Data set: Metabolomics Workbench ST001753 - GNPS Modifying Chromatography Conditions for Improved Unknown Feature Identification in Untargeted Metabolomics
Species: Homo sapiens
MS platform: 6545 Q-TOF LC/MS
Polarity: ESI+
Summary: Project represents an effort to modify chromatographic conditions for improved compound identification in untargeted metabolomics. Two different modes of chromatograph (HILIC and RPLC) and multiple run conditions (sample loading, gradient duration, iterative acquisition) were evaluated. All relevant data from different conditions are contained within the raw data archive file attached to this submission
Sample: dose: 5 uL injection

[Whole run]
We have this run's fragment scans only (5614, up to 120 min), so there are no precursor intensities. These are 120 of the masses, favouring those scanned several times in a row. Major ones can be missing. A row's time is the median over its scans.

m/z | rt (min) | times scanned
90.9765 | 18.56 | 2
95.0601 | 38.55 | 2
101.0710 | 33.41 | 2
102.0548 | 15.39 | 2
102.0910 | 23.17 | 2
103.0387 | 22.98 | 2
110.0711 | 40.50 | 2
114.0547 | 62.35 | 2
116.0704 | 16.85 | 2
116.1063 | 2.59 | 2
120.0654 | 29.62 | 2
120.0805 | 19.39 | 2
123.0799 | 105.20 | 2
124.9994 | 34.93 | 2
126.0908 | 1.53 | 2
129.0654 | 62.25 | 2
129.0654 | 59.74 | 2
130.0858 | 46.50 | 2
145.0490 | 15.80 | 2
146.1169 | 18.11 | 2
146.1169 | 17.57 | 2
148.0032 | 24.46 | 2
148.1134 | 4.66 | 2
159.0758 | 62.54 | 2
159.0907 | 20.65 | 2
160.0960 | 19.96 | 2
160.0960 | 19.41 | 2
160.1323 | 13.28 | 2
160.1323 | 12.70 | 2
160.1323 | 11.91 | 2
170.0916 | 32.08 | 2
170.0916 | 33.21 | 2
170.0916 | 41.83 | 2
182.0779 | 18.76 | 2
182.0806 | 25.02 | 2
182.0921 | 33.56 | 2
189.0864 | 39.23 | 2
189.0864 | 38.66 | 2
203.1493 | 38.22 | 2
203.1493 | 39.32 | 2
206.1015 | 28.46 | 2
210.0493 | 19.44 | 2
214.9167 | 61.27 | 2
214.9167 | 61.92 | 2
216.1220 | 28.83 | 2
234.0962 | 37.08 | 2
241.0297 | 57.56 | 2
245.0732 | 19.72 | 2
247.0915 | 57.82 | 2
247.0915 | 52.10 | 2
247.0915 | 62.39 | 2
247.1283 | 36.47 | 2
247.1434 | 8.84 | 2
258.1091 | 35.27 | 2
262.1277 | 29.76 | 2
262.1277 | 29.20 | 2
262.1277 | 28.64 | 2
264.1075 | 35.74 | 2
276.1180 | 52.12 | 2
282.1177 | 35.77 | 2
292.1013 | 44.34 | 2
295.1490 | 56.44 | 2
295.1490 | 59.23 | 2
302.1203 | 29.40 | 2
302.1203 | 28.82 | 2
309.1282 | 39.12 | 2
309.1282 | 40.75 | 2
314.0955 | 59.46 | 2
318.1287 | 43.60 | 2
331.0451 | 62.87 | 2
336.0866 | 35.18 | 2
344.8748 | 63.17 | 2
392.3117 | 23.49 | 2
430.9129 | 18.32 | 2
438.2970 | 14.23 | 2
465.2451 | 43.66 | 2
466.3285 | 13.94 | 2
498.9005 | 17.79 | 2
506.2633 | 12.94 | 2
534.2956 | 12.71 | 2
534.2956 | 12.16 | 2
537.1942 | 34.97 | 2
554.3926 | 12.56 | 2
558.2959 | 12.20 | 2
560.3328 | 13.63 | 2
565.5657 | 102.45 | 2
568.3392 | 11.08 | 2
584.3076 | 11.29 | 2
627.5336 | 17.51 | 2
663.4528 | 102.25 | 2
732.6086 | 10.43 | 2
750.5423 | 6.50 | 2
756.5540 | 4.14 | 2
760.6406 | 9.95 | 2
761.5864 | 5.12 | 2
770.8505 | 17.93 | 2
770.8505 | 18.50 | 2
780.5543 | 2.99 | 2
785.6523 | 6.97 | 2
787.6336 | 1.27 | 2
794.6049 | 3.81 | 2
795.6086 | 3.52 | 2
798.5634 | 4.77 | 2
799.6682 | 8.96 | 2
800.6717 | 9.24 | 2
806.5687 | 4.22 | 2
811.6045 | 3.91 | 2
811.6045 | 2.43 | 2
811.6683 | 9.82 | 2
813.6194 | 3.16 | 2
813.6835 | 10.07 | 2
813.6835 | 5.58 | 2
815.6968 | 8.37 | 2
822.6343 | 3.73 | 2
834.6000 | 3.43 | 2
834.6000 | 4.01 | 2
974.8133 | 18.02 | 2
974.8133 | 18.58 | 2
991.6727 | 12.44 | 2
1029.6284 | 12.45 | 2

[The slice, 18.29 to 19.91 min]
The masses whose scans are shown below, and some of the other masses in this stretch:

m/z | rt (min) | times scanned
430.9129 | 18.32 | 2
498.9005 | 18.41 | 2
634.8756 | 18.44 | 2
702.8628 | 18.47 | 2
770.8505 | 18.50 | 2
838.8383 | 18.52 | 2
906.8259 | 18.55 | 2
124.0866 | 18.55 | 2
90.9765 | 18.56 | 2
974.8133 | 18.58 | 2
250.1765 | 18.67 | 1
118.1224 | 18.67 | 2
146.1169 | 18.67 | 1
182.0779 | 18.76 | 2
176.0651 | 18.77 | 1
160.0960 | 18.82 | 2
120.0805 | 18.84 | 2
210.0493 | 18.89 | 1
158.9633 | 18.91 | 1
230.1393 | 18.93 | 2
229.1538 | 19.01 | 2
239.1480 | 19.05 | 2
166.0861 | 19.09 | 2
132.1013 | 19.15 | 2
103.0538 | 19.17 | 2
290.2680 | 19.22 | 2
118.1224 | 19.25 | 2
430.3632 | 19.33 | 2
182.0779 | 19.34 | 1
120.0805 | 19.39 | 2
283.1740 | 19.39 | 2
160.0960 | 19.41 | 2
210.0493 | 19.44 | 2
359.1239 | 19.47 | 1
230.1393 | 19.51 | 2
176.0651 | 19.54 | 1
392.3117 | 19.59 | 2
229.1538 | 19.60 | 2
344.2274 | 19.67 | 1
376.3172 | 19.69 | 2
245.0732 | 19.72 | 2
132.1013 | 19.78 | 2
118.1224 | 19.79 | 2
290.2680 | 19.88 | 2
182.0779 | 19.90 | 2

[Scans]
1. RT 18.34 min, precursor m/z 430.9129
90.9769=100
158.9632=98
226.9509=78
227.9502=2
Reads as salt cluster ion.

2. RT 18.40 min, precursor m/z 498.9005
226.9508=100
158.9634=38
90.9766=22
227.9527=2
Reads as salt cluster ion.

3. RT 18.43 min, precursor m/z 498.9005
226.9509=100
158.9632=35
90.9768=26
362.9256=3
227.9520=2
Reads as salt cluster ion.

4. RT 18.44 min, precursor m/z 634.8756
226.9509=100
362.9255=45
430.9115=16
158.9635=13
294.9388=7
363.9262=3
Reads as salt cluster ion.

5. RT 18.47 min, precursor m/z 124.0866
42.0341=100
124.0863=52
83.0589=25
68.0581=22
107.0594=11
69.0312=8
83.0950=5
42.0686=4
Ion C6H10N3+, likely [M+H]+ of C6H9N3; structure open.
Ranked candidates for C6H9N3 [M+H]+: 2,4,6-trimethyl-1,3,5-triazine, Cc1nc(C)nc(C)n1 (0.16); other (0.84)
Peaks: m/z 42.0341 C2H4N+; m/z 107.0594 C6H7N2+; m/z 124.0863 precursor

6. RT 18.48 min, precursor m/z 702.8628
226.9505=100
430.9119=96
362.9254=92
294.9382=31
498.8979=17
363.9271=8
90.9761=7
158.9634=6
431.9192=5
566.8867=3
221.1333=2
Reads as salt cluster ion.

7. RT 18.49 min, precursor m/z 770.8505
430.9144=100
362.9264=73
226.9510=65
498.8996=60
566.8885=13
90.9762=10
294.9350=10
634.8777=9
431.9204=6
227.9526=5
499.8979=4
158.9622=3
Reads as salt cluster ion.

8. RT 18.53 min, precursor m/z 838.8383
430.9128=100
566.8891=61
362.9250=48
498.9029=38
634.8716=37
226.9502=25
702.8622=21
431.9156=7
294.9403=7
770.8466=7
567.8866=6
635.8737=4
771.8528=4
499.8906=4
Reads as salt cluster ion.

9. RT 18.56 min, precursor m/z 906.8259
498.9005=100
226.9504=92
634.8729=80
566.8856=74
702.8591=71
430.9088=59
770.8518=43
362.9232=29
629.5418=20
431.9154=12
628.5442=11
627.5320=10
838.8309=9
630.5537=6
Reads as salt cluster ion.

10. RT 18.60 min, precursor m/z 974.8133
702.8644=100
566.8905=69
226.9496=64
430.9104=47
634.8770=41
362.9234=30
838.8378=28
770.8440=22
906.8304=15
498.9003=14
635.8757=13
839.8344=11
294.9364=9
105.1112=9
Reads as salt cluster ion.

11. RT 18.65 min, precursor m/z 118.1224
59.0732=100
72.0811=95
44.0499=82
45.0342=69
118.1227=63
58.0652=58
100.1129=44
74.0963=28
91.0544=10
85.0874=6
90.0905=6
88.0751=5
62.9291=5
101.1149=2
Likely N,N-Diethylethanolamine, CCN(CC)CCO (C6H15NO, [M+H]+). Likely class: Organonitrogen compounds.
Ranked candidates for C6H15NO [M+H]+: N,N-Diethylethanolamine, CCN(CC)CCO (0.80); other (0.20)
Peaks: m/z 44.0499 C2H6N+; m/z 45.0342 C2H5O+; m/z 58.0652 C3H8N+; m/z 72.0811 C4H10N+; m/z 74.0963 C4H12N+; m/z 88.0751 C4H10NO+; m/z 90.0905 C4H12NO+; m/z 100.1129 C6H14N+; m/z 118.1227 precursor

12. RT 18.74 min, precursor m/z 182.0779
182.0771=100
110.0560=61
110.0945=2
Ion formula probably C7H13NNaO3+. This scan alone may not settle the call.

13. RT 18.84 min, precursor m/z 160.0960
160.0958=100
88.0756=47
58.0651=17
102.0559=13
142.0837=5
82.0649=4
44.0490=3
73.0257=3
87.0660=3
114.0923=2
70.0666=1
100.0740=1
Tentatively Betonicine, C[N+]1(C)CC(O)CC1C(=O)[O-] (C7H13NO3, [M+H]+).
Ranked candidates for C7H13NO3 [M+H]+: Betonicine, C[N+]1(C)CC(O)CC1C(=O)[O-] (0.68); other (0.32)
Peaks: m/z 44.0490 C2H6N+; m/z 58.0651 C3H8N+; m/z 82.0649 C5H8N+; m/z 88.0756 C4H10NO+; m/z 102.0559 C4H8NO2+; m/z 160.0958 precursor

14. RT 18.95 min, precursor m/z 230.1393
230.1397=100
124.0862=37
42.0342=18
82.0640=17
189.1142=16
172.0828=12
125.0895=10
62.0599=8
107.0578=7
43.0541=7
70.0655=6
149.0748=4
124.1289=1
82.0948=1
Ion formula probably C12H16N5+.
Peaks: m/z 42.0342 C2H4N+; m/z 43.0541 C3H7+; m/z 70.0655 C4H8N+; m/z 82.0640 C5H8N+; m/z 124.0862 C6H10N3+; m/z 189.1142 C10H13N4+; m/z 230.1397 precursor

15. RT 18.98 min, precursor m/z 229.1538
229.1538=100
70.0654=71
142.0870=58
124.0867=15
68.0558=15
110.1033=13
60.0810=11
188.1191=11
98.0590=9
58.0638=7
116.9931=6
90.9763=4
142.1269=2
Ion C11H21N2O3+, likely [M+H]+ of C11H20N2O3; structure open.
Ranked candidates for C11H20N2O3 [M+H]+: CC(C)NC(=O)C1CCCN1C(=O)C(C)O (0.10); Tmap, CC(C(=O)N1CCCC1C(=O)[O-])[N+](C)(C)C (0.05); other (0.85)
Peaks: m/z 58.0638 C3H8N+; m/z 60.0810 C3H10N+; m/z 70.0654 C4H8N+; m/z 98.0590 C5H8NO+; m/z 142.0870 C7H12NO2+; m/z 229.1538 precursor

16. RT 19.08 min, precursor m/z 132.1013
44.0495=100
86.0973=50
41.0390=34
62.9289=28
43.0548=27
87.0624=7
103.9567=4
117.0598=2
[M+H]+ of C6H13NO2; a weak lead is Leucine, CC(C)CC(N)C(=O)O or something close to it.
Peaks: m/z 41.0390 C3H5+; m/z 43.0548 C3H7+; m/z 44.0495 C2H6N+; m/z 86.0973 C5H12N+

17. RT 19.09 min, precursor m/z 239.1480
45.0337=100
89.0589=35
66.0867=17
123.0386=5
Tentatively pentaethylene glycol, OCCOCCOCCOCCOCCO (C10H22O6, [M+H]+). Likely class: Organooxygen compounds. This scan alone may not settle the call.
Ranked candidates for C10H22O6 [M+H]+: pentaethylene glycol, OCCOCCOCCOCCOCCO (0.61); other (0.39)
Peaks: m/z 45.0337 C2H5O+; m/z 89.0589 C4H9O2+

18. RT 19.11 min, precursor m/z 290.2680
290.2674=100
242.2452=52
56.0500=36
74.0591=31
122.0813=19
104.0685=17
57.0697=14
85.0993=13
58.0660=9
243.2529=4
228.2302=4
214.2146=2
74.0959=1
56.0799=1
Composition C16H36NO3+; not identified further.
Peaks: m/z 56.0500 C3H6N+; m/z 57.0697 C4H9+; m/z 58.0660 C3H8N+; m/z 74.0591 C3H8NO+; m/z 122.0813 C4H12NO3+; m/z 228.2302 C14H30NO+; m/z 290.2674 precursor

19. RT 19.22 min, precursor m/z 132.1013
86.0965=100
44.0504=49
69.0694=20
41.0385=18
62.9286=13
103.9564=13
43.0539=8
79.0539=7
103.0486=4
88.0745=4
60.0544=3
C6H13NO2, [M+H]+: Leucine or an isomer (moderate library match). CC(C)CC(N)C(=O)O Could also be Norleucine (CCCCC(N)C(=O)O).
Peaks: m/z 41.0385 C3H5+; m/z 43.0539 C3H7+; m/z 44.0504 C2H6N+; m/z 69.0694 C5H9+; m/z 86.0965 C5H12N+

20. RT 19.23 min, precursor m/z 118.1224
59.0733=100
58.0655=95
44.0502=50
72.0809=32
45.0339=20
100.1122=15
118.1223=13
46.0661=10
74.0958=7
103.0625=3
Likely N,N-Diethylethanolamine, CCN(CC)CCO (C6H15NO, [M+H]+). Likely class: Organonitrogen compounds.
Ranked candidates for C6H15NO [M+H]+: N,N-Diethylethanolamine, CCN(CC)CCO (0.80); other (0.20)
Peaks: m/z 44.0502 C2H6N+; m/z 45.0339 C2H5O+; m/z 46.0661 C2H8N+; m/z 58.0655 C3H8N+; m/z 72.0809 C4H10N+; m/z 74.0958 C4H12N+; m/z 100.1122 C6H14N+; m/z 118.1223 precursor

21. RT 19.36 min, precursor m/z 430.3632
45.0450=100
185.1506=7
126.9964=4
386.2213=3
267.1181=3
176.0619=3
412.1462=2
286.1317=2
Ranked ion formulas (unconfirmed): C23H48N3O4+, score 0.37.

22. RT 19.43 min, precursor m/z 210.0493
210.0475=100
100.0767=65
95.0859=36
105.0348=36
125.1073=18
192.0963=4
No confident match or formula.

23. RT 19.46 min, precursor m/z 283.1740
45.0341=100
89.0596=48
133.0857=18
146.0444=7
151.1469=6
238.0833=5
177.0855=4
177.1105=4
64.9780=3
Tentatively Hexaethylene glycol, OCCOCCOCCOCCOCCOCCO (C12H26O7, [M+H]+). Likely class: Organooxygen compounds.
Ranked candidates for C12H26O7 [M+H]+: Hexaethylene glycol, OCCOCCOCCOCCOCCOCCO (0.69); other (0.31)
Peaks: m/z 45.0341 C2H5O+; m/z 89.0596 C4H9O2+; m/z 133.0857 C6H13O3+; m/z 151.1469 C11H19+

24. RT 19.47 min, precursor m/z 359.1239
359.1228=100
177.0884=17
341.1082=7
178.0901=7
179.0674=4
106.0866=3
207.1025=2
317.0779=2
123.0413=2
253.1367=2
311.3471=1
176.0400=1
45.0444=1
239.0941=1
Neutral losses: C3H6 to 317.0779. Fragments with one fitting formula: 106.0866 C4H12NO2+.

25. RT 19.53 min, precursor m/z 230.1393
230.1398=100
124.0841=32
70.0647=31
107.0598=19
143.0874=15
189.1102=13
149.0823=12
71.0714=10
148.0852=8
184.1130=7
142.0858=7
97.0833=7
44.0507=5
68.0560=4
Ion formula probably C12H16N5+. This scan alone may not settle the call.

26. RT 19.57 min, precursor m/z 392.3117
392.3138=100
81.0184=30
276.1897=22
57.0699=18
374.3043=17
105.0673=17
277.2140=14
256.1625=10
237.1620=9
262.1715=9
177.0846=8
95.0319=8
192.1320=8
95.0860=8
Ranked ion formulas (unconfirmed): C19H42N3O5+, score 0.19. Fragments with one fitting formula: 95.0860 C7H11+, 57.0699 C4H9+.

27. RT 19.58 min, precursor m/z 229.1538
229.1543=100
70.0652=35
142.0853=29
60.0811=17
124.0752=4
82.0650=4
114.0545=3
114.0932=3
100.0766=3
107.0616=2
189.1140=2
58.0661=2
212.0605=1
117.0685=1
Tentatively Tmap, CC(C(=O)N1CCCC1C(=O)[O-])[N+](C)(C)C (C11H21N2O3, [M]+).
Ranked candidates for C11H20N2O3 [M]+: Tmap, CC(C(=O)N1CCCC1C(=O)[O-])[N+](C)(C)C (0.69); other (0.31)
Peaks: m/z 58.0661 C3H8N+; m/z 60.0811 C3H10N+; m/z 70.0652 C4H8N+; m/z 82.0650 C5H8N+; m/z 100.0766 C5H10NO+; m/z 114.0545 C5H8NO2+; m/z 124.0752 C7H10NO+; m/z 142.0853 C7H12NO2+; m/z 229.1543 precursor

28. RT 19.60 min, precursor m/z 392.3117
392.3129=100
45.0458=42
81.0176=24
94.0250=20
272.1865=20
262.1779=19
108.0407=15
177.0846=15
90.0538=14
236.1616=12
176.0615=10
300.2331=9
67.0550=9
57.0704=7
Fragments with one fitting formula: 90.0538 C3H8NO2+, 67.0550 C5H7+, 57.0704 C4H9+.

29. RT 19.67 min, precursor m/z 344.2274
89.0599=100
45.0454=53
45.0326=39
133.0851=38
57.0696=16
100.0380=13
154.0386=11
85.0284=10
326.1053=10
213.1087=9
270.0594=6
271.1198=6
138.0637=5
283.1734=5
Fragments with one fitting formula: 89.0599 C4H9O2+, 85.0284 C4H5O2+, 57.0696 C4H9+, 45.0326 C2H5O+.

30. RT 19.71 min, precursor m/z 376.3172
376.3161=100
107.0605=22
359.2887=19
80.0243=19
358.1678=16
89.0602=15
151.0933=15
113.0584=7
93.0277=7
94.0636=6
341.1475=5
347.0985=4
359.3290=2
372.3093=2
Ranked ion formulas (unconfirmed): C19H42N3O4+, score 0.67. If C19H42N3O4+: fragment formulas: 359.2887 C19H39N2O4+, 107.0605 C6H7N2+, 80.0243 C3H2N3+. Neutral losses: NH3 to 359.2887.

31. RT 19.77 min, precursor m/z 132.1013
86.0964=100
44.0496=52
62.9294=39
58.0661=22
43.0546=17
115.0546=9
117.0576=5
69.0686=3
[M+H]+ of C6H13NO2; a weak lead is Leucine, CC(C)CC(N)C(=O)O or something close to it. Likely class: Carboxylic acids and derivatives.
Peaks: m/z 43.0546 C3H7+; m/z 44.0496 C2H6N+; m/z 58.0661 C3H8N+; m/z 86.0964 C5H12N+

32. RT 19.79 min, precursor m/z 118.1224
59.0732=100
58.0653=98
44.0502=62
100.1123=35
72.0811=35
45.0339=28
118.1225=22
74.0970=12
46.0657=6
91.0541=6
Likely N,N-Diethylethanolamine, CCN(CC)CCO (C6H15NO, [M+H]+).
Ranked candidates for C6H15NO [M+H]+: N,N-Diethylethanolamine, CCN(CC)CCO (0.80); other (0.20)
Peaks: m/z 44.0502 C2H6N+; m/z 45.0339 C2H5O+; m/z 46.0657 C2H8N+; m/z 58.0653 C3H8N+; m/z 72.0811 C4H10N+; m/z 74.0970 C4H12N+; m/z 100.1123 C6H14N+; m/z 118.1225 precursor

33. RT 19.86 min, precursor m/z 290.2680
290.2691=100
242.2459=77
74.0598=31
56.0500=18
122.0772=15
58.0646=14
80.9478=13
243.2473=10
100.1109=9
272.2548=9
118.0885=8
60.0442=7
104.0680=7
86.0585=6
[M+H]+ of C16H35NO3; a weak lead is N,N-bis(2-hydroxyethyl)dodecan-1-amine oxide, CCCCCCCCCCCC[N+]([O-])(CCO)CCO or something close to it.
Ranked candidates for C16H35NO3 [M+H]+: N,N-bis(2-hydroxyethyl)dodecan-1-amine oxide, CCCCCCCCCCCC[N+]([O-])(CCO)CCO (0.30); other (0.70)
Peaks: m/z 56.0500 C3H6N+; m/z 58.0646 C3H8N+; m/z 60.0442 C2H6NO+; m/z 74.0598 C3H8NO+; m/z 100.1109 C6H14N+; m/z 242.2459 C15H32NO+; m/z 290.2691 precursor

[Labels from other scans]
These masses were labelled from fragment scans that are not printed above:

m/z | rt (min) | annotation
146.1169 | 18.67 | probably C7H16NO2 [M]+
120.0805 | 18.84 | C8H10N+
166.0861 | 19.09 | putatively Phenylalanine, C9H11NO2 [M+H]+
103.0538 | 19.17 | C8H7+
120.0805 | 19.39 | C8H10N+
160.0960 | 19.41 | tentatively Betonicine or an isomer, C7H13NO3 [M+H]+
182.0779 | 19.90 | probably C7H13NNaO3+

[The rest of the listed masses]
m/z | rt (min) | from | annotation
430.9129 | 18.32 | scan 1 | probably a salt cluster ion
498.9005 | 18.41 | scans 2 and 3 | probably a salt cluster ion
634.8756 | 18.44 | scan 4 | probably a salt cluster ion
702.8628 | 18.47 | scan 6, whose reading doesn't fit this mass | unassigned
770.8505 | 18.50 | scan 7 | probably a salt cluster ion
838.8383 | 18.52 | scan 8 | probably a salt cluster ion
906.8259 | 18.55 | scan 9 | probably a salt cluster ion
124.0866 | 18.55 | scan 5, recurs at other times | probably C6H9N3 [M+H]+ (perhaps background, or a peak's tail)
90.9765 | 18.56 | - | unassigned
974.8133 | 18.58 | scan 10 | probably a salt cluster ion
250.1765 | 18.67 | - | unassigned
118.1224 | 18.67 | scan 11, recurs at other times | likely N,N-Diethylethanolamine, C6H15NO [M+H]+, usually a lab contaminant (perhaps background, or a peak's tail)
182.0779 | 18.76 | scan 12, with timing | probably [M+Na]+ of the molecule that gives 160.0960 (tentatively Betonicine)
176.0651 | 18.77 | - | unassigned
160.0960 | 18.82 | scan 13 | tentatively Betonicine, C7H13NO3 [M+H]+
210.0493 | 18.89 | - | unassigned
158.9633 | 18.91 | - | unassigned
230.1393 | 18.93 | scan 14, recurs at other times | tentatively C12H16N5+ (perhaps background, or a peak's tail)
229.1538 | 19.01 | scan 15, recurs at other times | probably C11H20N2O3 [M+H]+ (perhaps background, or a peak's tail)
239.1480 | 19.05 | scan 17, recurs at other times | tentatively pentaethylene glycol, C10H22O6 [M+H]+, usually a lab contaminant (perhaps background, or a peak's tail)
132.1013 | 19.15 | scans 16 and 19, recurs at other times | tentatively Leucine or an isomer, C6H13NO2 [M+H]+ (perhaps background, or a peak's tail)
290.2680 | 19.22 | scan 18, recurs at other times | C16H36NO3+ (perhaps background, or a peak's tail)
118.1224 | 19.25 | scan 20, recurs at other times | likely N,N-Diethylethanolamine, C6H15NO [M+H]+, usually a lab contaminant (perhaps background, or a peak's tail)
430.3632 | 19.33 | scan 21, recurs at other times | unassigned (perhaps background, or a peak's tail)
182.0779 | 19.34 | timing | probably [M+Na]+ of the molecule that gives 160.0960 (tentatively Betonicine or an isomer)
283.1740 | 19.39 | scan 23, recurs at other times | tentatively Hexaethylene glycol, C12H26O7 [M+H]+, usually a lab contaminant (perhaps background, or a peak's tail)
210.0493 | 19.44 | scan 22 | unassigned
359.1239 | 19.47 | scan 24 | unassigned
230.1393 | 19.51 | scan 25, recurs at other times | tentatively C12H16N5+ (perhaps background, or a peak's tail)
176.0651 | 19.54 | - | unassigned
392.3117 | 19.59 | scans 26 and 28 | unassigned
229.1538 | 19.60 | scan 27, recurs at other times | tentatively Tmap, C11H21N2O3 [M]+ (perhaps background, or a peak's tail)
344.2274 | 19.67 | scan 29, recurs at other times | unassigned (perhaps background, or a peak's tail)
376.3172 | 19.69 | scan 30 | unassigned
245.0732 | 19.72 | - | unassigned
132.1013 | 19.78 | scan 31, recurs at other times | tentatively Leucine or an isomer, C6H13NO2 [M+H]+ (perhaps background, or a peak's tail)
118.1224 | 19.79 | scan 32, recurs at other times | likely N,N-Diethylethanolamine, C6H15NO [M+H]+, usually a lab contaminant (perhaps background, or a peak's tail)
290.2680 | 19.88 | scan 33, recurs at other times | tentatively N,N-bis(2-hydroxyethyl)dodecan-1-amine oxide or an isomer, C16H35NO3 [M+H]+, usually a lab contaminant (perhaps background, or a peak's tail)

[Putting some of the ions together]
- At 18.82 min, 2 masses probably come from one molecule, tentatively Betonicine (C7H13NO3): 160.0960 [M+H]+ and 182.0779 [M+Na]+.
- At 19.41 min, 2 masses probably come from one molecule, tentatively Betonicine or an isomer (C7H13NO3): 160.0960 [M+H]+ and 182.0779 [M+Na]+.